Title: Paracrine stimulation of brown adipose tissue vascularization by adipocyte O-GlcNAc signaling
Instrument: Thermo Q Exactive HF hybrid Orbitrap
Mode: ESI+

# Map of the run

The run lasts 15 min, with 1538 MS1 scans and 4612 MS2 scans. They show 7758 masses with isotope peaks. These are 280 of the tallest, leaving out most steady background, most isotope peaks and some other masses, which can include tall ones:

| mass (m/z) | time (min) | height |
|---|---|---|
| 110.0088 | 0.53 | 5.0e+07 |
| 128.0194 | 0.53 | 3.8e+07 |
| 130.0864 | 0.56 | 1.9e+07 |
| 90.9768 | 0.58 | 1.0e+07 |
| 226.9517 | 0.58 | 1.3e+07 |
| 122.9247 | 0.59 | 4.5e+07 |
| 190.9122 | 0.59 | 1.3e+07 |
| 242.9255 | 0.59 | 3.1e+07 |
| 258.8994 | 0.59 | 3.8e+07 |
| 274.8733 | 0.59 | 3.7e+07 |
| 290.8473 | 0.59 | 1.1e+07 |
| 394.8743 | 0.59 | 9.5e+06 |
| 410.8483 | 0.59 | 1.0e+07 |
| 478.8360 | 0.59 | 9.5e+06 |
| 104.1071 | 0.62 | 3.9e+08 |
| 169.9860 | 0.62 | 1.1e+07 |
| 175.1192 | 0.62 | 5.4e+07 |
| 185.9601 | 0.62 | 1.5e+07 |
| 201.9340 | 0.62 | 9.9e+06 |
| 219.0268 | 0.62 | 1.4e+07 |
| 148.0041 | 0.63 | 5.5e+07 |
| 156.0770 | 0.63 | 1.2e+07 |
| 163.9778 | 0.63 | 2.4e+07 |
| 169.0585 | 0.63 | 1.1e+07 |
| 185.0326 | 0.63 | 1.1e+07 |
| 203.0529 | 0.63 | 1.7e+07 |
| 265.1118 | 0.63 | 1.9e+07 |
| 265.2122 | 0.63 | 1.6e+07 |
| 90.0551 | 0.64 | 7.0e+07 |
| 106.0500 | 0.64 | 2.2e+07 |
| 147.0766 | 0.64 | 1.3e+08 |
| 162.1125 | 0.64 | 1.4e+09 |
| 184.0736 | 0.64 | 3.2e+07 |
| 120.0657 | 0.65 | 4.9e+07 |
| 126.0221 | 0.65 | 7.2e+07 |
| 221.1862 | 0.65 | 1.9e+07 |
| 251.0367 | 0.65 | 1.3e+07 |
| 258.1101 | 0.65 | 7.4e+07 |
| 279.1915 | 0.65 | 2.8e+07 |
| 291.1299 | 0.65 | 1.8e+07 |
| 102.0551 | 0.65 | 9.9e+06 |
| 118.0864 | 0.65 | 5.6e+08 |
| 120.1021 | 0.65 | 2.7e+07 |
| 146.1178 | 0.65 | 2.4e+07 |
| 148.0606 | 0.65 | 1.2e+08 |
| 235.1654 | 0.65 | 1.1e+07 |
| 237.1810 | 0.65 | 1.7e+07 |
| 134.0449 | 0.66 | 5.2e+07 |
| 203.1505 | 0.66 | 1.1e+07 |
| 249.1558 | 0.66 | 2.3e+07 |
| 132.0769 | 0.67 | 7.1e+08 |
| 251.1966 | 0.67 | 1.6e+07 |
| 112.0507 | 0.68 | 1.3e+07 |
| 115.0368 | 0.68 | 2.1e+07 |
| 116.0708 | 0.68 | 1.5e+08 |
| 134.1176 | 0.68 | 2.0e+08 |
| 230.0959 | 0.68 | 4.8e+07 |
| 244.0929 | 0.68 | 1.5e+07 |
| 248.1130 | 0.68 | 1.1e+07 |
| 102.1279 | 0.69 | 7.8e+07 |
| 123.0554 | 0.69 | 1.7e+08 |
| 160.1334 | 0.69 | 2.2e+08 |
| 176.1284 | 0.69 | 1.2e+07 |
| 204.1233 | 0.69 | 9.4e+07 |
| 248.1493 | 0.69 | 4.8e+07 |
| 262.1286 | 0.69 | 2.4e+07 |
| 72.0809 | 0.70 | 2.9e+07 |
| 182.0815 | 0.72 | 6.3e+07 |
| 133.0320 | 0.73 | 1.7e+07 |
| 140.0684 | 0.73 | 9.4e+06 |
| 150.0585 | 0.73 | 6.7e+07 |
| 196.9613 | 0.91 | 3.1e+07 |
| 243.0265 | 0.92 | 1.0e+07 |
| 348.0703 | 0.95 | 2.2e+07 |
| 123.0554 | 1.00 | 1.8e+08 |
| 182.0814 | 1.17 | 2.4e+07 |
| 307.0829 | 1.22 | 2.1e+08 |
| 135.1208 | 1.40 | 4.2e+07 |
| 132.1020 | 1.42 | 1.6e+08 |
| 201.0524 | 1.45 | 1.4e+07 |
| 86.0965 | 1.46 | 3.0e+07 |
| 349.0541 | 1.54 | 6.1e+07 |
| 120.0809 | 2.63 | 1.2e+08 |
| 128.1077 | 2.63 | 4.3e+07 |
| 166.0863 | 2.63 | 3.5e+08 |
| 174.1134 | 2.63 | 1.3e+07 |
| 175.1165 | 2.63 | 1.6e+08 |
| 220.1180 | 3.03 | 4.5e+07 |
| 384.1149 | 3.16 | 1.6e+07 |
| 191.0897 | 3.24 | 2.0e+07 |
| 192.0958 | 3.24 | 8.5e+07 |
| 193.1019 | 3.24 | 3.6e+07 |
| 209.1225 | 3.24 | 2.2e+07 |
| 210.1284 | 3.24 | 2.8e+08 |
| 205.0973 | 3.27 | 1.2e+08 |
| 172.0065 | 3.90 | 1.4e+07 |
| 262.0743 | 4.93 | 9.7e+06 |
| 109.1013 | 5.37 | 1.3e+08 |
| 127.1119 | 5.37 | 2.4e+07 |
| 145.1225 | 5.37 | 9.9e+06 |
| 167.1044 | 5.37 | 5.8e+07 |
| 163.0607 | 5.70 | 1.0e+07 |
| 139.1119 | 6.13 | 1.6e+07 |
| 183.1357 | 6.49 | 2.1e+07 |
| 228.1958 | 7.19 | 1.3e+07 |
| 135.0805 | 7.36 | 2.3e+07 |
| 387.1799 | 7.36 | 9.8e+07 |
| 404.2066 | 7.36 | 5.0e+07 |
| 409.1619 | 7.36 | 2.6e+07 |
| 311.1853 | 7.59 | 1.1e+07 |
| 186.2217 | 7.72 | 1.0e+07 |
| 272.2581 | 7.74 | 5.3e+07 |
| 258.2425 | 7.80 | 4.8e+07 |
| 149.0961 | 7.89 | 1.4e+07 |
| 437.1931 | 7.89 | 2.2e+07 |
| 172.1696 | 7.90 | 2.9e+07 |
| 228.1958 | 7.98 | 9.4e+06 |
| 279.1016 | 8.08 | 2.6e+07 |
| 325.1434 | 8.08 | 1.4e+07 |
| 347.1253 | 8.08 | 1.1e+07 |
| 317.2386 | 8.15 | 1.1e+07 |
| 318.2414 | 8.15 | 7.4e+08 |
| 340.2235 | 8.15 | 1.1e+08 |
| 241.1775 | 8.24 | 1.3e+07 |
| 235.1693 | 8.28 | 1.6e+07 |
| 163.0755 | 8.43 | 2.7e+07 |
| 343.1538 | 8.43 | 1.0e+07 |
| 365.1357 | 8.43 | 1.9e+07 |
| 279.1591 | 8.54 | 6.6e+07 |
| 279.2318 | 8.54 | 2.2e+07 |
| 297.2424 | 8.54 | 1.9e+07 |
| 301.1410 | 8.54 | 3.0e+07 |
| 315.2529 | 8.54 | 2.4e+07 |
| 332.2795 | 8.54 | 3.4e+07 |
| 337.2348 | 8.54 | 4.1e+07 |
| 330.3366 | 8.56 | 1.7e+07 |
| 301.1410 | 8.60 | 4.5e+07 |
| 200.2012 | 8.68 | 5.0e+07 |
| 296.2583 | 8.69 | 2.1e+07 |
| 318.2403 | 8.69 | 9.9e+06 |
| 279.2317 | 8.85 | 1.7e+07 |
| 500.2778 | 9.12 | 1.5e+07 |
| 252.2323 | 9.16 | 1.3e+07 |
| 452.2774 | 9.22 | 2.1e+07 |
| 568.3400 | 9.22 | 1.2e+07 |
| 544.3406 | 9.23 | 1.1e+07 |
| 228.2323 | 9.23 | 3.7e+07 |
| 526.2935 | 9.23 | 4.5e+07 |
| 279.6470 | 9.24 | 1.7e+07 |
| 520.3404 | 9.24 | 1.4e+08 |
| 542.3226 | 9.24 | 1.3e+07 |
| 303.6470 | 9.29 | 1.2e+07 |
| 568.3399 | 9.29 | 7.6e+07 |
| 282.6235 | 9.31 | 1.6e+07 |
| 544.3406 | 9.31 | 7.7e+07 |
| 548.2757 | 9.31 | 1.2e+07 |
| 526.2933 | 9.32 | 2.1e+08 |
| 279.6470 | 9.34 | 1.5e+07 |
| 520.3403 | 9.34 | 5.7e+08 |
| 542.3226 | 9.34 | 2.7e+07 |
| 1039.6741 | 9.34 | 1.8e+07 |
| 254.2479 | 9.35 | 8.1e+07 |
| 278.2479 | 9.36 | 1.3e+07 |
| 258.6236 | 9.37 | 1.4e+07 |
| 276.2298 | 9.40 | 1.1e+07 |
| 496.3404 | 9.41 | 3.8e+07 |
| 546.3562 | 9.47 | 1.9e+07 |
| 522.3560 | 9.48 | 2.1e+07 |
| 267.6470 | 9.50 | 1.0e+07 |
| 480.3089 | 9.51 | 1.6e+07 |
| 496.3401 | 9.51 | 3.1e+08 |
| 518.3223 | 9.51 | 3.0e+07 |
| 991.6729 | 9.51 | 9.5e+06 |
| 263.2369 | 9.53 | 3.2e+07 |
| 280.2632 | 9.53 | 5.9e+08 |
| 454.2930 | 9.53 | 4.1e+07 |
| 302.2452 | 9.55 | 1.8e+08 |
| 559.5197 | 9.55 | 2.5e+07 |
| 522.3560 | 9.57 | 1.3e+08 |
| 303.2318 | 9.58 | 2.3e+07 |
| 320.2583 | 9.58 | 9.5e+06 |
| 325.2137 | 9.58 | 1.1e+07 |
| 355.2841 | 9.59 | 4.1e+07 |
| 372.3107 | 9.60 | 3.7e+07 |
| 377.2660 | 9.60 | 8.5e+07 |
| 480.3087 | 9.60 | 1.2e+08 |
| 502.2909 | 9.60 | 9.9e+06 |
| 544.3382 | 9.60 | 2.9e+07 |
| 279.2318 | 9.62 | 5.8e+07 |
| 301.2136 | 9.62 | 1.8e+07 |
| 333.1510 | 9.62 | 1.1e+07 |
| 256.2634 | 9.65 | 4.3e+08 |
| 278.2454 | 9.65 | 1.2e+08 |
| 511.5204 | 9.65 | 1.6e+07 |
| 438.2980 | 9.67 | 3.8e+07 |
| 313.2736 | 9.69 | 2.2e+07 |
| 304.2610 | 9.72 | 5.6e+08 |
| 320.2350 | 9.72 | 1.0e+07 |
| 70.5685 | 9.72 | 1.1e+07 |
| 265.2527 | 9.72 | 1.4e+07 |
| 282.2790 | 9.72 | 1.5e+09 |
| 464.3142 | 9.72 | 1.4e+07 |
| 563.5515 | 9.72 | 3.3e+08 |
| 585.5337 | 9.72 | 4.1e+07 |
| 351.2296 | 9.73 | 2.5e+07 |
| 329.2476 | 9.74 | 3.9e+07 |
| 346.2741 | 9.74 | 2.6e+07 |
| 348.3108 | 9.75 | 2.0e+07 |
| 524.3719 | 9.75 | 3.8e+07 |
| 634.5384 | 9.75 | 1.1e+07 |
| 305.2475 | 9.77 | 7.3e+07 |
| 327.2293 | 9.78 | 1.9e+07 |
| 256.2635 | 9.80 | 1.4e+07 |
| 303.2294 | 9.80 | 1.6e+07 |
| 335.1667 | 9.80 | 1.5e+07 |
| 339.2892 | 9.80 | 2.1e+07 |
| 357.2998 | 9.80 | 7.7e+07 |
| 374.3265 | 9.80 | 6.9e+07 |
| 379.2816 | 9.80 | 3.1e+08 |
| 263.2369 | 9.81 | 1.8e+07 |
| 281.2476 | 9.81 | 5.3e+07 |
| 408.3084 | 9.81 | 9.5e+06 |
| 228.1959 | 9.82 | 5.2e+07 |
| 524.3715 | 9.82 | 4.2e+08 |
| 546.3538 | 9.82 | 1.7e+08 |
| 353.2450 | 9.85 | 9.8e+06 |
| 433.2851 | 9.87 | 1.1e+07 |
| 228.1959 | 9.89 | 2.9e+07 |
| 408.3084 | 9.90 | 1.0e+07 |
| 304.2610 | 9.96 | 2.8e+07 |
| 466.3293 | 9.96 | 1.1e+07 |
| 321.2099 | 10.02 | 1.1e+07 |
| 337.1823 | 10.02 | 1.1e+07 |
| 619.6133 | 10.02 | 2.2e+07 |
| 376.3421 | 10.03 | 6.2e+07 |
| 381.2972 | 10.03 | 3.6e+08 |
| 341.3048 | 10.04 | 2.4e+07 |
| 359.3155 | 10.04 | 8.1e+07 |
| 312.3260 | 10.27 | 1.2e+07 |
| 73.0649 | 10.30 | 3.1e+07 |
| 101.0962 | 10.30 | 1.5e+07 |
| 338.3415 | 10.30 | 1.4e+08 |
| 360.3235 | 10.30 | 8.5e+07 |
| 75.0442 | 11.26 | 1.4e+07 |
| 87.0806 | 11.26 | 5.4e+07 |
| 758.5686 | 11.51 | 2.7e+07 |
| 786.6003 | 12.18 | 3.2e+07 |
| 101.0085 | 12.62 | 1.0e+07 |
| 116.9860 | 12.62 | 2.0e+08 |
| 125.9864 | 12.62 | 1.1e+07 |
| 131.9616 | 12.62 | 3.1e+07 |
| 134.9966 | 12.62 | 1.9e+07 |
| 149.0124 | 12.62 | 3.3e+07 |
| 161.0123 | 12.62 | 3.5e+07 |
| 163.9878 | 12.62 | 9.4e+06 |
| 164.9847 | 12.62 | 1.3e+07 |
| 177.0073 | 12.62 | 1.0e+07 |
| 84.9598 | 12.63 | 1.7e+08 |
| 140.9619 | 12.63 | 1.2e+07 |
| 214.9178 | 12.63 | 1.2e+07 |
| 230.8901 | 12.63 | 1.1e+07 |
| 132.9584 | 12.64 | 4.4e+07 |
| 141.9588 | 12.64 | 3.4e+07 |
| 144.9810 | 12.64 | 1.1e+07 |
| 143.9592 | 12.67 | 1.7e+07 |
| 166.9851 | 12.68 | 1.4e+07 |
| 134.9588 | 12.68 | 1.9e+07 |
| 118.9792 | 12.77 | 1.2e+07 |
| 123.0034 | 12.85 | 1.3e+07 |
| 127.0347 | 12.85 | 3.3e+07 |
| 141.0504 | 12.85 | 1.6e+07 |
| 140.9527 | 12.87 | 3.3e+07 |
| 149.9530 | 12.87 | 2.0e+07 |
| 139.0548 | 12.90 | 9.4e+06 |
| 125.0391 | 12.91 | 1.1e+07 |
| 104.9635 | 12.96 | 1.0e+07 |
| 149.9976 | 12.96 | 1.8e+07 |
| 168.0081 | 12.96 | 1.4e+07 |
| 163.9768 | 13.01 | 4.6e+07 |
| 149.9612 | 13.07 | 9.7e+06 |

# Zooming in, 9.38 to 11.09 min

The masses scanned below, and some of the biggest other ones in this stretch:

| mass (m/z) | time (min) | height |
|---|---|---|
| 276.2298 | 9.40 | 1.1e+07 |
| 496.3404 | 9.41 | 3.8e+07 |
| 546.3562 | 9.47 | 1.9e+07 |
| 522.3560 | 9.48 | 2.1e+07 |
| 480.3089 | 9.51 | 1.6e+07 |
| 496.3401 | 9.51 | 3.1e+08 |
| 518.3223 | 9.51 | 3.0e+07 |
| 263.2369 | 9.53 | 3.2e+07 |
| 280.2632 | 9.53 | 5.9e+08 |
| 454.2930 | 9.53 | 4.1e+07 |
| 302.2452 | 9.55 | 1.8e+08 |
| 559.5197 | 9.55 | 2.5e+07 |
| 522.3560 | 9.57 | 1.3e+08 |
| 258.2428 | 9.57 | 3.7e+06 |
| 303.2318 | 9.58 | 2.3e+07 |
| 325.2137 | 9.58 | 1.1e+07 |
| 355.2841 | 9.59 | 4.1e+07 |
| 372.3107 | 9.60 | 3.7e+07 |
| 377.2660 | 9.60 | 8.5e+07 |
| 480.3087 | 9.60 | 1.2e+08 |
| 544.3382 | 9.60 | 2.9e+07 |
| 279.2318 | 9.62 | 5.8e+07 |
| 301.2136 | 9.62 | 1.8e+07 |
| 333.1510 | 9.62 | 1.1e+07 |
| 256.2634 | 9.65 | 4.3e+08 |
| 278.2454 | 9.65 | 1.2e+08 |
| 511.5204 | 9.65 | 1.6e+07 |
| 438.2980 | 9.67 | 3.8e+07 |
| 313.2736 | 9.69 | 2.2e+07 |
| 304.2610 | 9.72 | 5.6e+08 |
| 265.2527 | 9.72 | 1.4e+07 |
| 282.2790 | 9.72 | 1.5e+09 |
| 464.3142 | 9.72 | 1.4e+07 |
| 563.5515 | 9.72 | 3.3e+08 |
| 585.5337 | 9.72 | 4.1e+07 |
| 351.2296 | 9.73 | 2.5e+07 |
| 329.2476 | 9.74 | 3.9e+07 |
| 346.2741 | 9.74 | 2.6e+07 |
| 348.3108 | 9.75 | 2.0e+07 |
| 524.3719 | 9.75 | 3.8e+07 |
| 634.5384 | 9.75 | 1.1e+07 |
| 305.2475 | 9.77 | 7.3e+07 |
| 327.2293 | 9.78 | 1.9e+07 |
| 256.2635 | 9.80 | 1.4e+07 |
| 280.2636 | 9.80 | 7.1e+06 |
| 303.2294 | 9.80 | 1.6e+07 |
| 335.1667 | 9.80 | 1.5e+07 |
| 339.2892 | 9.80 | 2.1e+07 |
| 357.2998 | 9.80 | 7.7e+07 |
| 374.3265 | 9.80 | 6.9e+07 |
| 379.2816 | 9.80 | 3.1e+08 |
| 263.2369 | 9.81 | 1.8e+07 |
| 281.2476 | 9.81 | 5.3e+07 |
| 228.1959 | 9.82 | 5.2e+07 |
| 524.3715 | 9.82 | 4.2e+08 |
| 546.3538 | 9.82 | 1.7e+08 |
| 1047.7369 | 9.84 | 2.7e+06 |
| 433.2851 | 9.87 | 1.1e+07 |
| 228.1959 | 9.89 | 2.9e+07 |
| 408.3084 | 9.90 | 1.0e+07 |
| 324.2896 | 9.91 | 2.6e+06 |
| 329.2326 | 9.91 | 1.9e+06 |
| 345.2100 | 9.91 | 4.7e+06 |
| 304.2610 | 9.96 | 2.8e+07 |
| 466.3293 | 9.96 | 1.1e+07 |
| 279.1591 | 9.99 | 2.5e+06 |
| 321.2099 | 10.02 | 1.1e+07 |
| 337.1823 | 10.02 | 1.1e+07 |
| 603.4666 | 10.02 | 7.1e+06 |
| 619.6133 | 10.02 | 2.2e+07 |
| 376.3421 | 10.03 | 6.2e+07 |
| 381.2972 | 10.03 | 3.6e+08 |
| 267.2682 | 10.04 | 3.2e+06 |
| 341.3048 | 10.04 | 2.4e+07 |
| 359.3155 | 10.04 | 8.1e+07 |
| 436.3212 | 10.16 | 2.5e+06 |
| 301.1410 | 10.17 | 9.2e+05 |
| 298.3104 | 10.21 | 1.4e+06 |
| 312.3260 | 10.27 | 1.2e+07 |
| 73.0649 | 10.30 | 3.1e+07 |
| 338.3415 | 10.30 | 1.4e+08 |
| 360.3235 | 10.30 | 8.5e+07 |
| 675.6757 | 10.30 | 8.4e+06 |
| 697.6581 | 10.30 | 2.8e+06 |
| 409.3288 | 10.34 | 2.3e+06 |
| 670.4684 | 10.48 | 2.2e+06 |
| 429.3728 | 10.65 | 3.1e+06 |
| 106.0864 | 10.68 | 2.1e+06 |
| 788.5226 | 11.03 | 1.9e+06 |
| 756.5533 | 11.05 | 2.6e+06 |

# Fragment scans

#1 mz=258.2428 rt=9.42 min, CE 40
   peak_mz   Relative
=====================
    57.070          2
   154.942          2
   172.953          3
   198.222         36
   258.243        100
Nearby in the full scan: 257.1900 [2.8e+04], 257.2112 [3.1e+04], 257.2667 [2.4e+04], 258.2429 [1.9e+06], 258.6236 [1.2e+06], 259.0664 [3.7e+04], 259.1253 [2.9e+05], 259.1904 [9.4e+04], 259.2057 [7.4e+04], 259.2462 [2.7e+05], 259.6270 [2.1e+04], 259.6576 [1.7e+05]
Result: Tentatively 3-(dodecylamino)propanoic acid, CCCCCCCCCCCCNCCC(=O)O or a related isomer (C15H31NO2, [M+H]+). Confidence 0.51. Class: Carboxylic acids and derivatives.
Assigned peaks:
  57.070 = C4H9+
  198.222 = C13H28N+ loss of C2H4O2
  258.243 = precursor

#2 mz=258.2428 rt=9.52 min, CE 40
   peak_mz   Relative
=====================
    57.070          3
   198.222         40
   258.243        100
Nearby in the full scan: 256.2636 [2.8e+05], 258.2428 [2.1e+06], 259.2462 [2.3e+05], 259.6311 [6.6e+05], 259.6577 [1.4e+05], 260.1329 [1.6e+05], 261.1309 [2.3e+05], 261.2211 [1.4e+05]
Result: Tentatively 3-(dodecylamino)propanoic acid, CCCCCCCCCCCCNCCC(=O)O or a related isomer (C15H31NO2, [M+H]+). Confidence 0.52.
Assigned peaks:
  57.070 = C4H9+
  198.222 = C13H28N+ loss of C2H4O2
  258.243 = precursor

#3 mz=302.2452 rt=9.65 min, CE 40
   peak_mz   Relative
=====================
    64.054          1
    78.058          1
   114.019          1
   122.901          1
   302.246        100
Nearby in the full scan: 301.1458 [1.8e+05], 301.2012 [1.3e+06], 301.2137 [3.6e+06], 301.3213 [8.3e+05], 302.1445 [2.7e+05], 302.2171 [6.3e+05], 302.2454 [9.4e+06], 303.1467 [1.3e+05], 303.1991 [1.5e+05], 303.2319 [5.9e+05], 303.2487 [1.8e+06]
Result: Ion formula C18H33NNaO+; adduct and structure open. This ion alone may not settle the call.

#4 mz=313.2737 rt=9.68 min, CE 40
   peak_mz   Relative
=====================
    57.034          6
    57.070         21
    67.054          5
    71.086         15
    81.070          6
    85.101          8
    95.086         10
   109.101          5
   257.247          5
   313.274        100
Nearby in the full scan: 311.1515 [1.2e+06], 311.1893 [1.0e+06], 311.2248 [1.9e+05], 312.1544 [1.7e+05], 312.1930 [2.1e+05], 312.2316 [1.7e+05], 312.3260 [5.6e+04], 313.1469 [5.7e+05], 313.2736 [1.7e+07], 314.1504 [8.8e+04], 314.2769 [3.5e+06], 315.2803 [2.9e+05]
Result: Ion formula C19H37O3+; adduct and structure open. Confidence 1.00. Class: Glycerolipids.
Assigned peaks:
  57.034 = C3H5O+
  57.070 = C4H9+
  67.054 = C5H7+
  71.086 = C5H11+
  81.070 = C6H9+
  85.101 = C6H13+
  95.086 = C7H11+
  109.101 = C8H13+
  257.247 = C16H33O2+ loss of C3H4O
  313.274 = precursor

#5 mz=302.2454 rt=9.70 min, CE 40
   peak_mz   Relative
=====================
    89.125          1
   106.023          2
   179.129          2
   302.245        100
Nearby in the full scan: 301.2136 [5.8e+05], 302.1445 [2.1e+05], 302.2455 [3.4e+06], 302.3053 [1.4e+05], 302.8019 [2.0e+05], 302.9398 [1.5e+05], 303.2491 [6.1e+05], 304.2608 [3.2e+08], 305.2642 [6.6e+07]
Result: Ion formula C18H33NNaO+; adduct and structure open. This ion alone may not settle the call.

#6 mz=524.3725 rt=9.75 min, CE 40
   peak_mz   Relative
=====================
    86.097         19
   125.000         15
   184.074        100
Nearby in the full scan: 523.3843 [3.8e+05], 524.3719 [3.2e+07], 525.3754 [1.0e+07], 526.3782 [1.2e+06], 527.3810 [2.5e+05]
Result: Ion formula C26H55NO7P+; adduct and structure open. Confidence 1.00.
Assigned peaks:
  86.097 = C5H12N+
  125.000 = C2H6O4P+
  184.074 = C5H15NO4P+

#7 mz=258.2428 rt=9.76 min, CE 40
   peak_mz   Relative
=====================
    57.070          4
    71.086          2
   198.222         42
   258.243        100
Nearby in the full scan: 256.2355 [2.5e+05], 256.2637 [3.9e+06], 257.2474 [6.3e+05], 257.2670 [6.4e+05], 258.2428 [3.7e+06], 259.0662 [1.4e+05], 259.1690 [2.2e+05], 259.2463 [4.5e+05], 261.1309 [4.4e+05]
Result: Tentatively 3-(dodecylamino)propanoic acid, CCCCCCCCCCCCNCCC(=O)O or a related isomer (C15H31NO2, [M+H]+). Confidence 0.52. Class: Carboxylic acids and derivatives.
Assigned peaks:
  57.070 = C4H9+
  71.086 = C5H11+
  198.222 = C13H28N+ loss of C2H4O2
  258.243 = precursor

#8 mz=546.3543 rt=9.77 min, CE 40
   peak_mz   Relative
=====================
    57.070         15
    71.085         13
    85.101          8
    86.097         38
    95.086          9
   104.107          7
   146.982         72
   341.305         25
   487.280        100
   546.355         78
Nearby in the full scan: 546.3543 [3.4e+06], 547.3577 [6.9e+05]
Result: Likely formula C26H54NO7P ([M+Na]+, ion C26H54NNaO7P+). Confidence 0.99.
Assigned peaks:
  57.070 = C4H9+
  71.085 = C5H11+
  85.101 = C6H13+
  86.097 = C5H12N+
  95.086 = C7H11+
  104.107 = C5H14NO+
  146.982 = C2H5NaO4P+
  341.305 = C21H41O3+
  487.280 = C23H45NaO7P+ loss of C3H9N
  546.355 = precursor

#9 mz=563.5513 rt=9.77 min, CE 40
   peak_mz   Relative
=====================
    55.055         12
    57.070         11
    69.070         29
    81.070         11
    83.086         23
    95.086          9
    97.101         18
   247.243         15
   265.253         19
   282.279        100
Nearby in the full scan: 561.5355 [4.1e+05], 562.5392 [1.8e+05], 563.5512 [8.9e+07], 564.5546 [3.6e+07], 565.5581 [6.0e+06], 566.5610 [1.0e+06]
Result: Ion formula C36H71N2O2+; adduct and structure open. Confidence 1.00. Class: Fatty Acyls.
Assigned peaks:
  55.055 = C4H7+
  57.070 = C4H9+
  69.070 = C5H9+
  81.070 = C6H9+
  83.086 = C6H11+
  95.086 = C7H11+
  97.101 = C7H13+
  247.243 = C18H31+
  265.253 = C18H33O+
  282.279 = C18H36NO+

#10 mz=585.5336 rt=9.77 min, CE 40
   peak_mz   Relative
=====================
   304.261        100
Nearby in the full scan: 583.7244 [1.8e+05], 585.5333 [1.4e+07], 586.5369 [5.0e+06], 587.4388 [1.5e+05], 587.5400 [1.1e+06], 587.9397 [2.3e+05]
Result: Ion formula C36H70N2NaO2+; adduct and structure open. This ion alone may not settle the call. Confidence 0.98.
Assigned peaks:
  304.261 = C18H35NNaO+

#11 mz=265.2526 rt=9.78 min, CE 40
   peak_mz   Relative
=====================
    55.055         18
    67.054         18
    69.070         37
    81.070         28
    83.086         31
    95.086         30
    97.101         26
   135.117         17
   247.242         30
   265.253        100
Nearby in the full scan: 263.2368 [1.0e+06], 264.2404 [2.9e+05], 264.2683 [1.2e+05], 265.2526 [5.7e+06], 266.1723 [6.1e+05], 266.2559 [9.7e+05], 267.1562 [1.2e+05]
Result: Appears at about the same time as scan 9, whose fragments include this mass, so it may be a piece formed before the scan. Without that clue: Ion formula C18H33O+; adduct and structure open. Confidence 1.00. Class: Fatty Acyls.
Assigned peaks:
  55.055 = C4H7+
  67.054 = C5H7+
  69.070 = C5H9+
  81.070 = C6H9+
  83.086 = C6H11+
  95.086 = C7H11+
  97.101 = C7H13+
  135.117 = C10H15+
  247.242 = C18H31+ loss of H2O
  265.253 = precursor

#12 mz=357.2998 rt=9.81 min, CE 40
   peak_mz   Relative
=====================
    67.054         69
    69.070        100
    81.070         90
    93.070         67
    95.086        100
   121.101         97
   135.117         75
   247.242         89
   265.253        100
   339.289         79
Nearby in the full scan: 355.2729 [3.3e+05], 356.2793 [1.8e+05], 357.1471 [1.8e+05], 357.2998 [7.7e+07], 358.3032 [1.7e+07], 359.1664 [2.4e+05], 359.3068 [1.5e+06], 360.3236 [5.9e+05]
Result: Tentatively the lipid MG 18:1 (C21H40O4, [M+H]+). Confidence 0.51.
Assigned peaks:
  67.054 = C5H7+
  69.070 = C5H9+
  81.070 = C6H9+
  93.070 = C7H9+
  95.086 = C7H11+
  121.101 = C9H13+
  135.117 = C10H15+
  247.242 = C18H31+
  265.253 = C18H33O+ loss of C3H8O3
  339.289 = C21H39O3+ loss of H2O

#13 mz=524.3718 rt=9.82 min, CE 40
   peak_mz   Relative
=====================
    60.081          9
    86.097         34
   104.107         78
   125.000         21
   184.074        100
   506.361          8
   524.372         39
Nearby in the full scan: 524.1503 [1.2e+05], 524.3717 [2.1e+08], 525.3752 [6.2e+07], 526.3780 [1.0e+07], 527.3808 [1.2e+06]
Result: Elutes with scan 8, and together they fit one molecule, C26H54NO7P, as [M+Na]+ there and [M+H]+ here. Level 3: LPC 18:0 | C26H54NO7P | [M+H]+. The spectrum gives chain length, not branching or attachment site.
Assigned peaks:
  60.081 = C3H10N+
  86.097 = C5H12N+
  104.107 = C5H14NO+
  125.000 = C2H6O4P+
  184.074 = C5H15NO4P+
  506.361 = C26H53NO6P+ loss of H2O
  524.372 = precursor

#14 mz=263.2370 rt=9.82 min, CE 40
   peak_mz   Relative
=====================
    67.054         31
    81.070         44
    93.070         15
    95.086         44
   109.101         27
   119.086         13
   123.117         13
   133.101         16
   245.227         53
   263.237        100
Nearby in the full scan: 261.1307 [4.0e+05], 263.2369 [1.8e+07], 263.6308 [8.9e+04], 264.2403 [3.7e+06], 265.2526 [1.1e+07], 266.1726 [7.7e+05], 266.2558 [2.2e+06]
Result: Ion formula C18H31O+; adduct and structure open. Confidence 1.00. Class: Fatty Acyls.
Assigned peaks:
  67.054 = C5H7+
  81.070 = C6H9+
  93.070 = C7H9+
  95.086 = C7H11+
  109.101 = C8H13+
  119.086 = C9H11+
  123.117 = C9H15+
  133.101 = C10H13+
  245.227 = C18H29+ loss of H2O
  263.237 = precursor

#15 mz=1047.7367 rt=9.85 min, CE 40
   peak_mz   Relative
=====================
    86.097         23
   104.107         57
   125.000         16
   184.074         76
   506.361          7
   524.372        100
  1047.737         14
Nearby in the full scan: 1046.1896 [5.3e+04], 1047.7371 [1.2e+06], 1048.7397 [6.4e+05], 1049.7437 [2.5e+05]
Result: Elutes with scan 13, and the two masses fit one molecule, C26H54NO7P, as [M+H]+ there and [2M+H]+ here. That would make the ion C52H109N2O14P2+.
Assigned peaks:
  86.097 = C5H12N+
  104.107 = C5H14NO+
  125.000 = C2H6O4P+
  184.074 = C5H15NO4P+
  506.361 = C26H53NO6P+
  1047.737 = precursor

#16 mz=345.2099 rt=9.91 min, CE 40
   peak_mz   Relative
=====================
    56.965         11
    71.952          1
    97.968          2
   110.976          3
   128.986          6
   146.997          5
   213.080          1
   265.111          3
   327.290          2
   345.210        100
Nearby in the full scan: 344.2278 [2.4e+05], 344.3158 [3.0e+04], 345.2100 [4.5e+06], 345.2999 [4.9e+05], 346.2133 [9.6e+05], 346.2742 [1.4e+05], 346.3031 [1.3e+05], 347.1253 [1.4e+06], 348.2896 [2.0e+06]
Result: Unassigned.

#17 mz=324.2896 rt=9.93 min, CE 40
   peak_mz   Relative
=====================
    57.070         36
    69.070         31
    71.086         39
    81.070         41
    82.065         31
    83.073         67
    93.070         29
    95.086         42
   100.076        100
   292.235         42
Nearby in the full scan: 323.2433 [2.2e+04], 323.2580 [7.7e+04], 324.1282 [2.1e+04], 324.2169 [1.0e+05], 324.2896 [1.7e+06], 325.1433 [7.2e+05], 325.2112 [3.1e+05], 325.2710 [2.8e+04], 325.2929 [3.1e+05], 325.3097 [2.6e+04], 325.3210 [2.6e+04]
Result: Ion formula C20H38NO2+; adduct and structure open. Confidence 0.94.
Candidates for C20H39NO3 [M+H-H2O]+, with the chance of each:
  0.34 N-octadecanoyl-glycine, CCCCCCCCCCCCCCCCCC(=O)NCC(=O)O
  0.66 something else
Assigned peaks:
  57.070 = C4H9+
  69.070 = C5H9+
  71.086 = C5H11+
  81.070 = C6H9+
  82.065 = C5H8N+
  93.070 = C7H9+
  95.086 = C7H11+
  100.076 = C5H10NO+

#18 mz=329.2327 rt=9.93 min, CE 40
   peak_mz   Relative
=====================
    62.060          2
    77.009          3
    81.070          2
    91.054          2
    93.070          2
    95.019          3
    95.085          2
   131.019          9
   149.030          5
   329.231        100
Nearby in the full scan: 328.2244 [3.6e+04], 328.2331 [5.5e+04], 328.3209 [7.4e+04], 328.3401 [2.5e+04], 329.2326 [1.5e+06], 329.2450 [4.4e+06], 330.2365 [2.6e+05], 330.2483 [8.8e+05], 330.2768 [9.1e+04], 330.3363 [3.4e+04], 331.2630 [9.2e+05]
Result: No confident match or formula. The spectrum may be mixed.

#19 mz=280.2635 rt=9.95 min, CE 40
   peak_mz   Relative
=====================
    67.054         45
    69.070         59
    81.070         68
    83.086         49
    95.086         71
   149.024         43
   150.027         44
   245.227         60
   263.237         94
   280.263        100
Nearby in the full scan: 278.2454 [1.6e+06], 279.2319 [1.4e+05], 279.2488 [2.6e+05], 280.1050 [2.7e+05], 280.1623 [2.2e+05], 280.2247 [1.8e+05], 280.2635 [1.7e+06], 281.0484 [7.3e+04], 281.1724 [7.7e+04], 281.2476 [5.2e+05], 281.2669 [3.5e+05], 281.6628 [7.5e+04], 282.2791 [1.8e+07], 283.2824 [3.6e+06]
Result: Ion formula C18H34NO+; adduct and structure open. Confidence 1.00.
Assigned peaks:
  67.054 = C5H7+
  69.070 = C5H9+
  81.070 = C6H9+
  83.086 = C6H11+
  95.086 = C7H11+
  245.227 = C18H29+ loss of H2O + NH3
  263.237 = C18H31O+ loss of NH3
  280.263 = precursor

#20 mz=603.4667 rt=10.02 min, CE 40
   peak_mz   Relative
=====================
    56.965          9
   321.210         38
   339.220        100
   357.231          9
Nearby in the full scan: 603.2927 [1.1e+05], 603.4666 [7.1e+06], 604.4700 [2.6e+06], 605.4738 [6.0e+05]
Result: Ranked ion formulas (unconfirmed): C36H64N2O3P+, score 0.08.

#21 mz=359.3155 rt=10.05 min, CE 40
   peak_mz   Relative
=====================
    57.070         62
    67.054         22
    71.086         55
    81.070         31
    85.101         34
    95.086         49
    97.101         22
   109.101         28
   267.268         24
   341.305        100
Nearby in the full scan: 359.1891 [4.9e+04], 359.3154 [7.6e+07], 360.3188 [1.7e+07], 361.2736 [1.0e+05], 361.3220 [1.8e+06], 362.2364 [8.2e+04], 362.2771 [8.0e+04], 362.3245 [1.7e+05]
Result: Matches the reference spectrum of MG 18:0: C21H42O4, ion [M+H]+.
Assigned peaks:
  57.070 = C4H9+
  67.054 = C5H7+
  71.086 = C5H11+
  81.070 = C6H9+
  85.101 = C6H13+
  95.086 = C7H11+
  97.101 = C7H13+
  109.101 = C8H13+
  267.268 = C18H35O+ loss of C3H8O3
  341.305 = C21H41O3+ loss of H2O

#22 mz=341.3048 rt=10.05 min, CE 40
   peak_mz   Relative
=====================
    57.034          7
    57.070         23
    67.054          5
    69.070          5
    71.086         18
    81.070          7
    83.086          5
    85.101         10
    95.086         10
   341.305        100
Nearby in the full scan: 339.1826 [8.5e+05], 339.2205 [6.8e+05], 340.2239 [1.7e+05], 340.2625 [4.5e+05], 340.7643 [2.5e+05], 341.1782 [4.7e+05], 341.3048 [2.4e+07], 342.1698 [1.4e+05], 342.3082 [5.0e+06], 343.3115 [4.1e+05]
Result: Elutes with scan 21, and the two masses fit one molecule, C21H42O4, as [M+H]+ there and [M+H-H2O]+ here. The ion is then C21H41O3+.
Assigned peaks:
  57.034 = C3H5O+
  57.070 = C4H9+
  67.054 = C5H7+
  69.070 = C5H9+
  71.086 = C5H11+
  81.070 = C6H9+
  83.086 = C6H11+
  85.101 = C6H13+
  95.086 = C7H11+
  341.305 = precursor

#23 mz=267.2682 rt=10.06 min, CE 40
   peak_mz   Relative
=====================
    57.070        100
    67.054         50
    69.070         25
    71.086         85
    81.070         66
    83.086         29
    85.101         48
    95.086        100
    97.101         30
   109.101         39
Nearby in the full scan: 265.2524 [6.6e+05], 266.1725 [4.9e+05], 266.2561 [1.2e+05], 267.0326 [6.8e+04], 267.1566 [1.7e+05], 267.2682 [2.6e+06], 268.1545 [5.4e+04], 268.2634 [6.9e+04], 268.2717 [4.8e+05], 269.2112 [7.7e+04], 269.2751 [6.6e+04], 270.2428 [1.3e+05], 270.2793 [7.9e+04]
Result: Appears at about the same time as scan 21, which has this ion among its fragments, so it may be a piece formed before the scan. Going by this scan only: Ion formula C18H35O+; adduct and structure open. Confidence 1.00.
Assigned peaks:
  57.070 = C4H9+
  67.054 = C5H7+
  69.070 = C5H9+
  71.086 = C5H11+
  81.070 = C6H9+
  83.086 = C6H11+
  85.101 = C6H13+
  95.086 = C7H11+
  97.101 = C7H13+
  109.101 = C8H13+

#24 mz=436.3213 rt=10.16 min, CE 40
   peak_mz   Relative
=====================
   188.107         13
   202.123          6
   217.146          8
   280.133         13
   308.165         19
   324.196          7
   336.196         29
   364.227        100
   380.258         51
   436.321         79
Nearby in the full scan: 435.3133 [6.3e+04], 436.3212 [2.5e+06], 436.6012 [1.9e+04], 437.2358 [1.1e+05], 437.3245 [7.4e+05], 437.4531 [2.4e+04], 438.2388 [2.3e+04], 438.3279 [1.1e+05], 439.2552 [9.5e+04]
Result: Precursor ion composition C29H42NO2+; no structure assigned.
Assigned peaks:
  188.107 = C12H14NO+
  202.123 = C13H16NO+
  280.133 = C18H18NO2+
  308.165 = C20H22NO2+
  324.196 = C21H26NO2+
  336.196 = C22H26NO2+
  364.227 = C24H30NO2+ loss of C5H12
  380.258 = C25H34NO2+ loss of C4H8
  436.321 = precursor

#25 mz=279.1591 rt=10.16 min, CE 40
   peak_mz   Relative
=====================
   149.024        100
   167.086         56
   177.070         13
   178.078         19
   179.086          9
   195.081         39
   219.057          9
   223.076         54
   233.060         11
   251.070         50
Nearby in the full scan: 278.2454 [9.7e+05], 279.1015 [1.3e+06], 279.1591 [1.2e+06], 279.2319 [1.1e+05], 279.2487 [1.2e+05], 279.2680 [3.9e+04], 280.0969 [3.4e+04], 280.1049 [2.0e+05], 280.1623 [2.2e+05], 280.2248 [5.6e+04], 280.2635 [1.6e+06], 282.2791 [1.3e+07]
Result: Ion formula C16H23O4+; adduct and structure open. Confidence 1.00.
Candidates for C16H22O4 [M+H]+, with the chance of each:
  0.27 Dibutyl phthalate, CCCCOC(=O)c1ccccc1C(=O)OCCCC
  0.10 Diisobutyl phthalate, CC(C)COC(=O)c1ccccc1C(=O)OCC(C)C
  0.05 2-Methyl butyl propyl phthalate, CCCOC(=O)c1ccccc1C(=O)OCC(C)CC
  0.58 something else
Assigned peaks:
  149.024 = C8H5O3+
  167.086 = C13H11+
  177.070 = C14H9+
  178.078 = C14H10+•
  179.086 = C14H11+
  195.081 = C14H11O+

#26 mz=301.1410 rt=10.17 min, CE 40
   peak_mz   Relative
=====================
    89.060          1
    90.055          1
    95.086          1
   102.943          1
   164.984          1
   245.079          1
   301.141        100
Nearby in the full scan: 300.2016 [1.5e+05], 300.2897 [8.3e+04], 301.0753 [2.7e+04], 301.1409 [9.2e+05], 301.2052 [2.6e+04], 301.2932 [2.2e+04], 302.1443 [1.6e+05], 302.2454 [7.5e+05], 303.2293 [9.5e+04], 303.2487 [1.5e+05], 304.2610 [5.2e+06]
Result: Ion formula C16H22NaO4+; adduct and structure open. Confidence 0.97.
Assigned peaks:
  95.086 = C7H11+
  245.079 = C12H14NaO4+ loss of C4H8
  301.141 = precursor

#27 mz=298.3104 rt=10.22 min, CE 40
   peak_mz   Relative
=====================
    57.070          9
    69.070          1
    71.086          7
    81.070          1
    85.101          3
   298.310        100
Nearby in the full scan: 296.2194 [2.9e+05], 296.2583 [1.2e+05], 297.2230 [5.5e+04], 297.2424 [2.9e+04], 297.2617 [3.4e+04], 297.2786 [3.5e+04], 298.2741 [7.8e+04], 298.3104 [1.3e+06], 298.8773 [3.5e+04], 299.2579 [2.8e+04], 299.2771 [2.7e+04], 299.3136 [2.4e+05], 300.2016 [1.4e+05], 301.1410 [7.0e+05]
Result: Ion formula C19H40NO+; adduct and structure open. Confidence 1.00.
Assigned peaks:
  57.070 = C4H9+
  69.070 = C5H9+
  71.086 = C5H11+
  81.070 = C6H9+
  85.101 = C6H13+
  298.310 = precursor

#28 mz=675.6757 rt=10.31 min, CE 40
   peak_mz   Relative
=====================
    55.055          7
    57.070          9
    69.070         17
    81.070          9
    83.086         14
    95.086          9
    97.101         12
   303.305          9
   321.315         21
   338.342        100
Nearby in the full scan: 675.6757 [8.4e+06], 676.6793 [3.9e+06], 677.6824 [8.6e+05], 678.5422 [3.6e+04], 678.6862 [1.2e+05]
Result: Ion formula C44H87N2O2+; adduct and structure open. Confidence 0.99.
Assigned peaks:
  55.055 = C4H7+
  57.070 = C4H9+
  69.070 = C5H9+
  81.070 = C6H9+
  83.086 = C6H11+
  95.086 = C7H11+
  97.101 = C7H13+
  303.305 = C22H39+
  321.315 = C22H41O+
  338.342 = C22H44NO+

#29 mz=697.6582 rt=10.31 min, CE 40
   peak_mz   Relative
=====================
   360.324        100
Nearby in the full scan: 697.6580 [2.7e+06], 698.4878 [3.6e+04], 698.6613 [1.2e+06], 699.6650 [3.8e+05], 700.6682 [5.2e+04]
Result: Ion formula C44H86N2NaO2+; adduct and structure open. This ion alone may not settle the call. Confidence 0.97.
Assigned peaks:
  360.324 = C22H43NNaO+

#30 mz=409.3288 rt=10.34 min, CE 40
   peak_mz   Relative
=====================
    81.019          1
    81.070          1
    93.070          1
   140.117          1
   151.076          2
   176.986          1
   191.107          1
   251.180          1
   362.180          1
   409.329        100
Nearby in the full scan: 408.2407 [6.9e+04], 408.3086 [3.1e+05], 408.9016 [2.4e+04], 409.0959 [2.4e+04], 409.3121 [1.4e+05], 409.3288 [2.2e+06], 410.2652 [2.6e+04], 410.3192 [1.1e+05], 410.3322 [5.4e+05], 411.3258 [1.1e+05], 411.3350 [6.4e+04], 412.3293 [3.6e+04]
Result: Ranked ion formulas (unconfirmed): C23H46NaO4+, score 0.52. The first would be C23H46O4 as [M+Na]+. Assuming C23H46NaO4+: assigned product ions: 93.070 C7H9+, 81.070 C6H9+.

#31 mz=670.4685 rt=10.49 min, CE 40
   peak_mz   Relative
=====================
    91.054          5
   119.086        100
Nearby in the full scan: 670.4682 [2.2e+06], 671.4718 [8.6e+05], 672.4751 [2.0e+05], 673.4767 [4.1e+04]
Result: Tentative composition C40H64NO7+. Confidence 0.77.
Assigned peaks:
  91.054 = C7H7+
  119.086 = C9H11+

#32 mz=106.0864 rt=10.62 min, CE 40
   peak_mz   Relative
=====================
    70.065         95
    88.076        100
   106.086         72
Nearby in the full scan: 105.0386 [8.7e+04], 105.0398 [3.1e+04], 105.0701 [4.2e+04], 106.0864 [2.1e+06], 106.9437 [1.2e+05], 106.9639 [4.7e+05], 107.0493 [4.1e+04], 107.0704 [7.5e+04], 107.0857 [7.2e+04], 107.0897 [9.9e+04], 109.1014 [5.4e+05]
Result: [M+H]+ of C4H11NO2, probably Diethanolamine, OCCNCCO. Confidence 0.87.
Candidates for C4H11NO2 [M+H]+, with the chance of each:
  0.87 Diethanolamine, OCCNCCO
  0.13 something else
Assigned peaks:
  70.065 = C4H8N+ loss of 2 H2O
  88.076 = C4H10NO+ loss of H2O
  106.086 = precursor

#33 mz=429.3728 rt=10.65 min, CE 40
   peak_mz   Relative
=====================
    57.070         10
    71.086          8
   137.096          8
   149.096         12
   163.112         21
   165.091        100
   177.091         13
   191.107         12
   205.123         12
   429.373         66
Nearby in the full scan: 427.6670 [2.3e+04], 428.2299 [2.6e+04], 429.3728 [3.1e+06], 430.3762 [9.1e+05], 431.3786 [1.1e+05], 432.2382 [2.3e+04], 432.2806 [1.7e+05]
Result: Ion formula C29H49O2+; adduct and structure open. Confidence 0.98.
Candidates for C29H48O2 [M+H]+, with the chance of each:
  0.26 Cc1c(C)c2c(c(C)c1O)CCC(C)(C=CCC(C)CCCC(C)CCCC(C)C)O2
  0.74 something else
Assigned peaks:
  57.070 = C4H9+
  71.086 = C5H11+
  137.096 = C9H13O+
  149.096 = C10H13O+
  163.112 = C11H15O+
  165.091 = C10H13O2+
  177.091 = C11H13O2+
  191.107 = C12H15O2+
  205.123 = C13H17O2+
  429.373 = precursor

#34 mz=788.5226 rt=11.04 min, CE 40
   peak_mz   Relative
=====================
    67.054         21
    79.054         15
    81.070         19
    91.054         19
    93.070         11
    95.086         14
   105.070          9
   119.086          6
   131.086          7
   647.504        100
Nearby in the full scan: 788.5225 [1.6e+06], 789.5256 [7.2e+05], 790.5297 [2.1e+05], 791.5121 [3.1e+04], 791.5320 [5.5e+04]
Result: PE 40:8, C45H74NO8P, [M+H]+; phosphatidylethanolamine by its class-specific fragments.
Assigned peaks:
  67.054 = C5H7+
  79.054 = C6H7+
  81.070 = C6H9+
  91.054 = C7H7+
  93.070 = C7H9+
  95.086 = C7H11+
  105.070 = C8H9+
  119.086 = C9H11+
  131.086 = C10H11+
  647.504 = C43H67O4+

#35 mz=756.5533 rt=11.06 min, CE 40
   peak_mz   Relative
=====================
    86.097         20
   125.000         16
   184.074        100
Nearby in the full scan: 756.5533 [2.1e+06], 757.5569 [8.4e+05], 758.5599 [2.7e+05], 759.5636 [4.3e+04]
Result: Fragments are those of a phosphatidylcholine. Mass fits PC 34:3, C42H78NO8P, as [M+H]+.
Assigned peaks:
  86.097 = C5H12N+
  125.000 = C2H6O4P+
  184.074 = C5H15NO4P+

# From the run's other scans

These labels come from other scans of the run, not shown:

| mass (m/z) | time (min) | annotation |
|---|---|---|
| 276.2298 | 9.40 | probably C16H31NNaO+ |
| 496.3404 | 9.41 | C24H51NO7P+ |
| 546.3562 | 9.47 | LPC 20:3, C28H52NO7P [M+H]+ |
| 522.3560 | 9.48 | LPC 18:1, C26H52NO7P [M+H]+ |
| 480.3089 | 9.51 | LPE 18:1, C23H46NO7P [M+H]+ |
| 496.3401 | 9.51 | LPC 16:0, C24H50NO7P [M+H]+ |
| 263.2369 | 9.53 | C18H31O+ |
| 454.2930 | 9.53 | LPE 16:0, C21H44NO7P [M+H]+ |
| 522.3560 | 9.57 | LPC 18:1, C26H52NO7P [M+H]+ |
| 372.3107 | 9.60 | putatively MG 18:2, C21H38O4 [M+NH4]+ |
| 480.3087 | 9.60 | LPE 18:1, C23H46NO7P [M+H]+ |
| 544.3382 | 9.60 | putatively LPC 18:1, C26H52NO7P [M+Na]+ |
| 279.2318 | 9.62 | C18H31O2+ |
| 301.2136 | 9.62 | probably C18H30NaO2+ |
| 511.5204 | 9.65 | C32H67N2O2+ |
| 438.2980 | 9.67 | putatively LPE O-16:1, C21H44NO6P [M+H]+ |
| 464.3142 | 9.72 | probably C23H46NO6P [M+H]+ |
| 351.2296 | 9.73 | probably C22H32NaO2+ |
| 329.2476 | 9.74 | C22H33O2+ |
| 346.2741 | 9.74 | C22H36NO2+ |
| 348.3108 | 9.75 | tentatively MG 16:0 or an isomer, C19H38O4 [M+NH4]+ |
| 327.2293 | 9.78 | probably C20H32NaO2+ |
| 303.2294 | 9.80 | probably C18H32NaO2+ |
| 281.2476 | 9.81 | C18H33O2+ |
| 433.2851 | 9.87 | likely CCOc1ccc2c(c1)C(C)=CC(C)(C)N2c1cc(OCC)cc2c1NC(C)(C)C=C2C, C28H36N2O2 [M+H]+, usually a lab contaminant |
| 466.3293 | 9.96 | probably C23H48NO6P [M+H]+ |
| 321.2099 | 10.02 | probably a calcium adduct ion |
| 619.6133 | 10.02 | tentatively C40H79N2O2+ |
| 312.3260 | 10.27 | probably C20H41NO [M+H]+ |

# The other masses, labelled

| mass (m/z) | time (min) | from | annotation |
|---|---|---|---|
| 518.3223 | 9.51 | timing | probably [M+Na]+ of the molecule that gives 496.3401 (LPC 16:0) |
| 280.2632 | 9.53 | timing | probably [M+H]+ of the molecule that gives 302.2452 (C18H33NO) |
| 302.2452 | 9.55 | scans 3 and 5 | probably C18H33NNaO+, which with 280.2632 and 559.5197 fits [M+Na]+ of C18H33NO |
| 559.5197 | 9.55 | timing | probably [2M+H]+ of the molecule that gives 302.2452 (C18H33NO) |
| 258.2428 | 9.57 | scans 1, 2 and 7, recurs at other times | tentatively 3-(dodecylamino)propanoic acid or an isomer, C15H31NO2 [M+H]+, usually a lab contaminant (perhaps background, or a peak's tail) |
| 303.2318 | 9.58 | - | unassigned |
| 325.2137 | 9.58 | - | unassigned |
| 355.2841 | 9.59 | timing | probably [M+H]+ of the molecule that gives 372.3107 (putatively MG 18:2) |
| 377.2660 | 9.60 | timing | probably [M+Na]+ of the molecule that gives 372.3107 (putatively MG 18:2) |
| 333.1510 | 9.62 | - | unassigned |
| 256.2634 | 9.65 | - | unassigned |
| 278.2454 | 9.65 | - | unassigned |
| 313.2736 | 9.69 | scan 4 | C19H37O3+ |
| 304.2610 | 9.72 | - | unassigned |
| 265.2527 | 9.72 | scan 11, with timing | C18H33O+, probably an in-source fragment of the molecule that gives 563.5515 (C36H71N2O2+) |
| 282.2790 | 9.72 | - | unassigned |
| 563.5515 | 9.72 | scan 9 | C36H71N2O2+ |
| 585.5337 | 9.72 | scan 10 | probably C36H70N2NaO2+ |
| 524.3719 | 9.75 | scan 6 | C26H55NO7P+ |
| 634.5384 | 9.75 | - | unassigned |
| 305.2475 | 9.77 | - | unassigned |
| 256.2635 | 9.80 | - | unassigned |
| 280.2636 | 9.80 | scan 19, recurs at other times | C18H34NO+ (perhaps background, or a peak's tail) |
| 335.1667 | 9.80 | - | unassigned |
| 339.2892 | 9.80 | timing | probably [M+H-H2O]+ of the molecule that gives 357.2998 (tentatively MG 18:1) |
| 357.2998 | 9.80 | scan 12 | tentatively MG 18:1, C21H40O4 [M+H]+ |
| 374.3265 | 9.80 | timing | probably [M+NH4]+ of the molecule that gives 357.2998 (tentatively MG 18:1) |
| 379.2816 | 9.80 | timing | probably [M+Na]+ of the molecule that gives 357.2998 (tentatively MG 18:1) |
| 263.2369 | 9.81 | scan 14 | C18H31O+ |
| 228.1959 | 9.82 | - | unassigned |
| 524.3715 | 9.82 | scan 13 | LPC 18:0, C26H54NO7P [M+H]+ |
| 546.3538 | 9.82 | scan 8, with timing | probably [M+Na]+ of the molecule that gives 524.3715 (LPC 18:0) |
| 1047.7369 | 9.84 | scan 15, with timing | probably [2M+H]+ of the molecule that gives 524.3715 (LPC 18:0) |
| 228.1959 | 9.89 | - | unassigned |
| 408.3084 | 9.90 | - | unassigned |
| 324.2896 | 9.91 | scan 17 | C20H38NO2+ |
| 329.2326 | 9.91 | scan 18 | unassigned |
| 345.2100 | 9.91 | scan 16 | unassigned |
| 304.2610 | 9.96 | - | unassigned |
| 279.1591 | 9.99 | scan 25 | C16H23O4+ |
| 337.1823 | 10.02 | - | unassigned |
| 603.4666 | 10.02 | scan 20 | unassigned |
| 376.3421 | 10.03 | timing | probably [M+NH4]+ of the molecule that gives 359.3155 (putatively MG 18:0) |
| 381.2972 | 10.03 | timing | probably [M+Na]+ of the molecule that gives 359.3155 (putatively MG 18:0) |
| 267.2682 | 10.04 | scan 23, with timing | C18H35O+, probably an in-source fragment of the molecule that gives 359.3155 (putatively MG 18:0) |
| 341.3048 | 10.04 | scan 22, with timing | probably [M+H-H2O]+ of the molecule that gives 359.3155 (putatively MG 18:0) |
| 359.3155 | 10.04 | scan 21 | putatively MG 18:0, C21H42O4 [M+H]+ |
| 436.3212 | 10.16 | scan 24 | C29H42NO2+ |
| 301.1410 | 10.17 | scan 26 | C16H22NaO4+ |
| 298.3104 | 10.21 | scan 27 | C19H40NO+ |
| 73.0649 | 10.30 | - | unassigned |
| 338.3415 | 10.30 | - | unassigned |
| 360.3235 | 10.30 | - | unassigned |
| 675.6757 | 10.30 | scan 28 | C44H87N2O2+ |
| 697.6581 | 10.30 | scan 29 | probably C44H86N2NaO2+ |
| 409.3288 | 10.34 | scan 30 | unassigned |
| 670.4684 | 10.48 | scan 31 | tentatively C40H64NO7+ |
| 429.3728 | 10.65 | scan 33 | C29H49O2+ |
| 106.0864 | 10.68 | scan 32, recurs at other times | likely Diethanolamine, C4H11NO2 [M+H]+, usually a lab contaminant (perhaps background, or a peak's tail) |
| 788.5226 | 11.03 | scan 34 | PE 40:8, C45H74NO8P [M+H]+ |
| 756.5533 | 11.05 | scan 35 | PC 34:3, C42H78NO8P [M+H]+ |

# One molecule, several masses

- At 9.51 min, 2 masses probably come from one molecule, LPC 16:0 (C24H50NO7P): 496.3401 [M+H]+ and 518.3223 [M+Na]+.
- At 9.55 min, 3 masses probably come from one molecule, C18H33NO: 302.2452 [M+Na]+, 280.2632 [M+H]+ and 559.5197 [2M+H]+.
- At 9.60 min, 3 masses probably come from one molecule, putatively MG 18:2 (C21H38O4): 372.3107 [M+NH4]+, 355.2841 [M+H]+ and 377.2660 [M+Na]+.
- At 9.80 min, 4 masses probably come from one molecule, tentatively MG 18:1 (C21H40O4): 357.2998 [M+H]+, 379.2816 [M+Na]+, 374.3265 [M+NH4]+ and 339.2892 [M+H-H2O]+.
- At 9.82 min, 3 masses probably come from one molecule, LPC 18:0 (C26H54NO7P): 524.3715 [M+H]+, 546.3538 [M+Na]+ and 1047.7369 [2M+H]+.
- At 10.04 min, 5 masses probably come from one molecule, putatively MG 18:0 (C21H42O4): 359.3155 [M+H]+, 381.2972 [M+Na]+, 376.3421 [M+NH4]+, 341.3048 [M+H-H2O]+ and 267.2682 fragment.